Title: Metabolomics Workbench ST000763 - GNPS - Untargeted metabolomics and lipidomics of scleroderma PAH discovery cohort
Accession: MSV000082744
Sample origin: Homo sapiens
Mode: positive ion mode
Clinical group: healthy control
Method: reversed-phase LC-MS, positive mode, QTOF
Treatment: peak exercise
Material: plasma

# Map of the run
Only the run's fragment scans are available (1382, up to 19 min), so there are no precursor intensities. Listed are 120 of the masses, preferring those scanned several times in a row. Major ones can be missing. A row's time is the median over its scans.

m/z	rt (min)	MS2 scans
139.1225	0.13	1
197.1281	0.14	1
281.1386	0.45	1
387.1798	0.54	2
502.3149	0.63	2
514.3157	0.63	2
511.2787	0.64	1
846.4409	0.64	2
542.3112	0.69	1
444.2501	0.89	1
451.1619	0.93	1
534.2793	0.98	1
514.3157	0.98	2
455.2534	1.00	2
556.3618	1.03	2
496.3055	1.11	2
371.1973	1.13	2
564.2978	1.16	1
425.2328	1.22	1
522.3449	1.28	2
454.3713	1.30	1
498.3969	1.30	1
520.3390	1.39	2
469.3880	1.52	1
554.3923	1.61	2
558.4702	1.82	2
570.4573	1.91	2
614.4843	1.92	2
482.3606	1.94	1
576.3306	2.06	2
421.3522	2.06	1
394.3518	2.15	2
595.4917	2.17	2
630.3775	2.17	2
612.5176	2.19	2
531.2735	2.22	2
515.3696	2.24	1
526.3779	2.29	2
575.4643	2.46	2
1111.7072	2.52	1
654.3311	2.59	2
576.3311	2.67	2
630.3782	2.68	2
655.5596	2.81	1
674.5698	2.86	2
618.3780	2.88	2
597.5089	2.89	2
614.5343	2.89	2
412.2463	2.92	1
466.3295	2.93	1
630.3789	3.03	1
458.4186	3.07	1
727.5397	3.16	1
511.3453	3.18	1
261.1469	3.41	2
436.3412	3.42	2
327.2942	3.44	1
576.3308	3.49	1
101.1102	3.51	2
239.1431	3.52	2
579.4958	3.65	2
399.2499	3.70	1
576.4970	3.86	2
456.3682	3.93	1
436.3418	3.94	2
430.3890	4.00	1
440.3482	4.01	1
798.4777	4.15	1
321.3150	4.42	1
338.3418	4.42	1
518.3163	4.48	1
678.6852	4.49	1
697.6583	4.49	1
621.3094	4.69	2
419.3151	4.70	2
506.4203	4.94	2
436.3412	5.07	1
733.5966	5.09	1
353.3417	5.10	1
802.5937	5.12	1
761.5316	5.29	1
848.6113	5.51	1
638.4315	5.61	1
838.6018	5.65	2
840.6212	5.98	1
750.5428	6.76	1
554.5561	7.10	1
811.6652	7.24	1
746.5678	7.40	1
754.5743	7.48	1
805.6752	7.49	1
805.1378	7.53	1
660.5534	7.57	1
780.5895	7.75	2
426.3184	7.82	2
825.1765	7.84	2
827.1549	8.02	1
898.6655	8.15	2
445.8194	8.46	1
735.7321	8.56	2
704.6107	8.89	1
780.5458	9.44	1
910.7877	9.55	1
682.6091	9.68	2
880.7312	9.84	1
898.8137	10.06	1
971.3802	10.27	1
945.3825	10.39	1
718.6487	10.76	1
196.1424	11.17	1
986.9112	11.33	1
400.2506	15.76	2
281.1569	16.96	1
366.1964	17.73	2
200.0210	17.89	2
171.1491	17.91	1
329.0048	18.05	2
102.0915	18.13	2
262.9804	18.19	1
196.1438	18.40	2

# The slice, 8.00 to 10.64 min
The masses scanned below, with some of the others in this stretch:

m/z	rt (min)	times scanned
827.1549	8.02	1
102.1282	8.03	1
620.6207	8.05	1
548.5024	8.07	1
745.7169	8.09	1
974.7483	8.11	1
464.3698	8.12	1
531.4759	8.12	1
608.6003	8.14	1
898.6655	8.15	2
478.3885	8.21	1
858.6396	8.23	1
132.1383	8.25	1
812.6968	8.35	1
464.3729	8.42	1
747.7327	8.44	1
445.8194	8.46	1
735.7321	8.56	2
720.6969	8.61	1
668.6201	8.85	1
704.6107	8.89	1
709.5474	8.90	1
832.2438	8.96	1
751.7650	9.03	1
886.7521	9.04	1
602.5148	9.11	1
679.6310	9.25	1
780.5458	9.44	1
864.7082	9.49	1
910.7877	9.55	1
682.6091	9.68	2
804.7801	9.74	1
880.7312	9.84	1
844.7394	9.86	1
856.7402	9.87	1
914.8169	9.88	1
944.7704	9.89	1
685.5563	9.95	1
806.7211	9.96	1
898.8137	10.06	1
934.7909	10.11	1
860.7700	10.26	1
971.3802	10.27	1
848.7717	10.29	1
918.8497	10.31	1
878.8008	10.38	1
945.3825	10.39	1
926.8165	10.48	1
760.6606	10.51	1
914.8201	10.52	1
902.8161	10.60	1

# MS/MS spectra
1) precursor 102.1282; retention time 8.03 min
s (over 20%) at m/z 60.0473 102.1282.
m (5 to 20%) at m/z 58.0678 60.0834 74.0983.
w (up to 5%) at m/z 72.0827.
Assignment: Tentative composition C6H16N+.

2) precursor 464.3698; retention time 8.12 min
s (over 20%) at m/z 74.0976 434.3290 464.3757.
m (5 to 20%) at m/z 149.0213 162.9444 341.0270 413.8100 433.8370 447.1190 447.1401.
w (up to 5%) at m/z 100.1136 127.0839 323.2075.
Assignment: Tentative composition C28H50NO4+. This scan alone may not settle the call.

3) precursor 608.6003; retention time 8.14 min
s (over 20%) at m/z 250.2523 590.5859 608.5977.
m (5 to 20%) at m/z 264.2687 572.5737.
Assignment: C39H78NO3+; most likely C39H77NO3 as [M+H]+. No structure assigned. (p = 0.99). Class: Sphingolipids.
Fragment ions: 608.5977 = C39H78NO3+ (precursor); 590.5859 = C39H76NO2+; 572.5737 = C39H74NO+; 264.2687 = C18H34N+; 250.2523 = C17H32N+

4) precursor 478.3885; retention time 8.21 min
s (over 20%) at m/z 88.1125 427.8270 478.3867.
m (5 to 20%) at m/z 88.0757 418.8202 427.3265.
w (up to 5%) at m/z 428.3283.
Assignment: Tentative composition C29H52NO4+. This scan alone may not settle the call. (p = 0.86).
Fragment ions: 478.3867 = C29H52NO4+ (precursor); 88.1125 = C5H14N+; 88.0757 = C4H10NO+

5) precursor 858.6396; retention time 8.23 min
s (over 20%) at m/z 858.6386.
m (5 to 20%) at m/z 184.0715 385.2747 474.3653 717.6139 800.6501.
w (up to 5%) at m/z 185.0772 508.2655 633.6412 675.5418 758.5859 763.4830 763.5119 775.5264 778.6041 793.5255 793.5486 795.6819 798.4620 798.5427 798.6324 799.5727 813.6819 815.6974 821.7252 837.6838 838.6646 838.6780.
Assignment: Tentative composition C51H89NO7P+. This scan alone may not settle the call.

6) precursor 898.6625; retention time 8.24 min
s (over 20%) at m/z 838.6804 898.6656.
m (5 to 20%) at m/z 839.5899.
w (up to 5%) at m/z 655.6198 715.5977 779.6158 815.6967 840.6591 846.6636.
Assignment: C52H94NNaO7P+; most likely C52H94NO7P as [M+Na]+. No structure assigned. (p = 0.82). Class: Glycerophospholipids.
Fragment ions: 898.6656 = C52H94NNaO7P+ (precursor); 839.5899 = C49H85NaO7P+

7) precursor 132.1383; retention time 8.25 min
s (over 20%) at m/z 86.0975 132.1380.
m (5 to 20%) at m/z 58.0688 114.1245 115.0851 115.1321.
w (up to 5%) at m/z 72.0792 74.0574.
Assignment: Tentative composition C7H18NO+. The call may need more than this one scan.

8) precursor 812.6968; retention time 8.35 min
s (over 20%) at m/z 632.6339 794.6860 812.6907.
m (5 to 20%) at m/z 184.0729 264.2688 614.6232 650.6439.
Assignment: Ion formula C48H94NO8+; adduct and structure open. (p = 1.00). Class: Sphingolipids.
Fragment ions: 812.6907 = C48H94NO8+ (precursor); 794.6860 = C48H92NO7+; 650.6439 = C42H84NO3+; 632.6339 = C42H82NO2+; 614.6232 = C42H80NO+; 264.2688 = C18H34N+

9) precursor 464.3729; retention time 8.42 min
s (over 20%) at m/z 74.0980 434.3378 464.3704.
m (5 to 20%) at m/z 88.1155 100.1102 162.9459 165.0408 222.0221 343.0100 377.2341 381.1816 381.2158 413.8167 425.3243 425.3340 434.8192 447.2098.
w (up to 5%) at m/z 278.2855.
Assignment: Tentative composition C28H50NO4+. This scan alone may not settle the call.

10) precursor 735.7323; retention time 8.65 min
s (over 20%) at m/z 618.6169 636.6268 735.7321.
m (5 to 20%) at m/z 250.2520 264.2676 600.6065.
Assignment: Tentatively the lipid Cer 47:2;O2 (C47H91NO3, [M+NH4]+). (p = 0.69).
Fragment ions: 735.7321 = C47H95N2O3+ (precursor); 636.6268 = C41H82NO3+; 618.6169 = C41H80NO2+; 264.2676 = C18H34N+; 250.2520 = C17H32N+

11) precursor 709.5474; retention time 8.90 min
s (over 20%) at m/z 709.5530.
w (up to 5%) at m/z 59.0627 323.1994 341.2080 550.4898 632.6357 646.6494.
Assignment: Tentatively the lipid CE 20:5;O (C47H74O3, [M+Na]+). Another ion of the same compound would help confirm this. (p = 0.66).
Fragment ions: 709.5530 = C47H74NaO3+ (precursor); 341.2080 = C20H30NaO3+

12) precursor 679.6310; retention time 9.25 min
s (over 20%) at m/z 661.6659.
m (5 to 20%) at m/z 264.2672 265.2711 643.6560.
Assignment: Likely inorganic or metal-containing ion. (p = 0.80)

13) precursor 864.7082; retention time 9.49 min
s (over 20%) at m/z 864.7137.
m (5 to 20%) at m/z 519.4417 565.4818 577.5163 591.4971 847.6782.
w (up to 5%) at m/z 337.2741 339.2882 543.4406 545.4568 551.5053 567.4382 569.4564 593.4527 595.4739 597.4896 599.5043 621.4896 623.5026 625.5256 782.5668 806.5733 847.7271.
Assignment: Best formula C55H90O6 as [M+NH4]+; not identified further.
Fragment ions: 864.7137 = C55H94NO6+ (precursor); 847.6782 = C55H91O6+; 623.5026 = C41H67O4+; 621.4896 = C41H65O4+; 599.5043 = C39H67O4+; 597.4896 = C39H65O4+; 595.4739 = C39H63O4+; 593.4527 = C39H61O4+; 591.4971 = C37H67O5+; 577.5163 = C37H69O4+; 569.4564 = C37H61O4+; 567.4382 = C37H59O4+; 565.4818 = C35H65O5+; 545.4568 = C35H61O4+; 543.4406 = C35H59O4+; 519.4417 = C33H59O4+; 339.2882 = C21H39O3+; 337.2741 = C21H37O3+

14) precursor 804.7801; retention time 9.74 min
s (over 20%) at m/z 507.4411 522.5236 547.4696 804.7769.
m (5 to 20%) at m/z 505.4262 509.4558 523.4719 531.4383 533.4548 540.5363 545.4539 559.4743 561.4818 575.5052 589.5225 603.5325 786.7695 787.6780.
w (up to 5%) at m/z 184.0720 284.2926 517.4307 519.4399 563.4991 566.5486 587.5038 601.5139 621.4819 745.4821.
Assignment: Tentative composition C52H102NO4+.

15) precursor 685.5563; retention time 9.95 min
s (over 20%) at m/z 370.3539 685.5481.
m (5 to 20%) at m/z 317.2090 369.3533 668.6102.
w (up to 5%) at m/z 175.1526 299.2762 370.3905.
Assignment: Tentative composition C45H74NaO3+.

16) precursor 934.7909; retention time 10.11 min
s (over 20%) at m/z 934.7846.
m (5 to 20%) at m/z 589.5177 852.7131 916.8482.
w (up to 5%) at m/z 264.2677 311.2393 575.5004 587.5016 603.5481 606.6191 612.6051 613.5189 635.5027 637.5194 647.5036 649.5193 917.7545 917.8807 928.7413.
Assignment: C60H104NO6+; most likely C60H100O6 as [M+NH4]+. No structure assigned. (p = 0.99). Class: Glycerolipids.
Fragment ions: 934.7846 = C60H104NO6+ (precursor); 917.7545 = C60H101O6+; 649.5193 = C43H69O4+; 647.5036 = C43H67O4+; 637.5194 = C42H69O4+; 635.5027 = C42H67O4+; 613.5189 = C40H69O4+; 612.6051 = C42H78NO+; 606.6191 = C40H80NO2+; 603.5481 = C43H71O+; 589.5177 = C38H69O4+; 587.5016 = C38H67O4+; 575.5004 = C37H67O4+; 264.2677 = C18H34N+

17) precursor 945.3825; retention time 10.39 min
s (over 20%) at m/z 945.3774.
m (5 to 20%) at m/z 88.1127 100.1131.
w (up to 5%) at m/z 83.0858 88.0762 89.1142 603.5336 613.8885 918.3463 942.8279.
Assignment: Fragments with one fitting formula: 88.1127 C5H14N+, 88.0762 C4H10NO+, 83.0858 C6H11+. No formula scored well. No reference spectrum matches.

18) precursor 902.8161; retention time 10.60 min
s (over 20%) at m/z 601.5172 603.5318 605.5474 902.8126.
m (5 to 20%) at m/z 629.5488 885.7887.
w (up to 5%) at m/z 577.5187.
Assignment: Level 3: TG 54:3 | C57H104O6 | [M+NH4]+.
Fragment ions: 902.8126 = C57H108NO6+ (precursor); 885.7887 = C57H105O6+; 629.5488 = C41H73O4+; 605.5474 = C39H73O4+; 603.5318 = C39H71O4+; 601.5172 = C39H69O4+; 577.5187 = C37H69O4+

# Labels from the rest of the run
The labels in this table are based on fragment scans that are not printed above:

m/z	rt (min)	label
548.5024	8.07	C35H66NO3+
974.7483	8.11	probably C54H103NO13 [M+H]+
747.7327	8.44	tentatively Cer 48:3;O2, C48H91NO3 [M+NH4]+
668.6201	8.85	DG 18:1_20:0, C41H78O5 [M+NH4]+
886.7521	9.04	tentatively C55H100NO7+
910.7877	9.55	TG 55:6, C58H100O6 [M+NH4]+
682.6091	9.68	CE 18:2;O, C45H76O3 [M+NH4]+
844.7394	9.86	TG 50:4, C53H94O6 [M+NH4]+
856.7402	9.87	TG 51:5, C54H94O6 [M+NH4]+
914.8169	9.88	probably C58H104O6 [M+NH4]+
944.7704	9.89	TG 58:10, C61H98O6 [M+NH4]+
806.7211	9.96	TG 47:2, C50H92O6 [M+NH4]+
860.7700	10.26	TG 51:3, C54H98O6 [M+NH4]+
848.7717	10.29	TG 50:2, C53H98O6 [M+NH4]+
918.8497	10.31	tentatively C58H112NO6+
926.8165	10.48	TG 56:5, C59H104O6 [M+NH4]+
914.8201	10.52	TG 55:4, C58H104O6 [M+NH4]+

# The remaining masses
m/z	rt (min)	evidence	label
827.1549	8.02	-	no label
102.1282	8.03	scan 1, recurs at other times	tentatively C6H16N+ (perhaps background, or a peak's tail)
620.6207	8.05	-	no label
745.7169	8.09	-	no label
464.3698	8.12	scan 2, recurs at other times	tentatively C28H50NO4+ (perhaps background, or a peak's tail)
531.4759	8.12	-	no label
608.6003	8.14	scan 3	probably C39H77NO3 [M+H]+
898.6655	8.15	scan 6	probably C52H94NO7P [M+Na]+
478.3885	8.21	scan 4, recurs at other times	tentatively C29H52NO4+ (perhaps background, or a peak's tail)
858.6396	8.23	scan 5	tentatively C51H89NO7P+
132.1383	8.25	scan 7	tentatively C7H18NO+
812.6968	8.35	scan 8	C48H94NO8+
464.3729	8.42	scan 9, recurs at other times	tentatively C28H50NO4+ (perhaps background, or a peak's tail)
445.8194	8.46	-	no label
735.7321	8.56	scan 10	tentatively Cer 47:2;O2, C47H91NO3 [M+NH4]+
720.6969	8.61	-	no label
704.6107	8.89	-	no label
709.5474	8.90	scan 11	tentatively CE 20:5;O, C47H74O3 [M+Na]+
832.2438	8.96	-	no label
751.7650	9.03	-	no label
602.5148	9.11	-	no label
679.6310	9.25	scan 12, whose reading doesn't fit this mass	no label
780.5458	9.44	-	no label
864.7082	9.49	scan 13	probably C55H90O6 [M+NH4]+
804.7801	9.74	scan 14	tentatively C52H102NO4+
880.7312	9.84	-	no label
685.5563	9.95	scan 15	tentatively C45H74NaO3+
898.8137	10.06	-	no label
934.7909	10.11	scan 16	probably C60H100O6 [M+NH4]+
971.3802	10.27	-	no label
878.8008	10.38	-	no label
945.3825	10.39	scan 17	no label
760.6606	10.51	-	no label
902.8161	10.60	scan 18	TG 54:3, C57H104O6 [M+NH4]+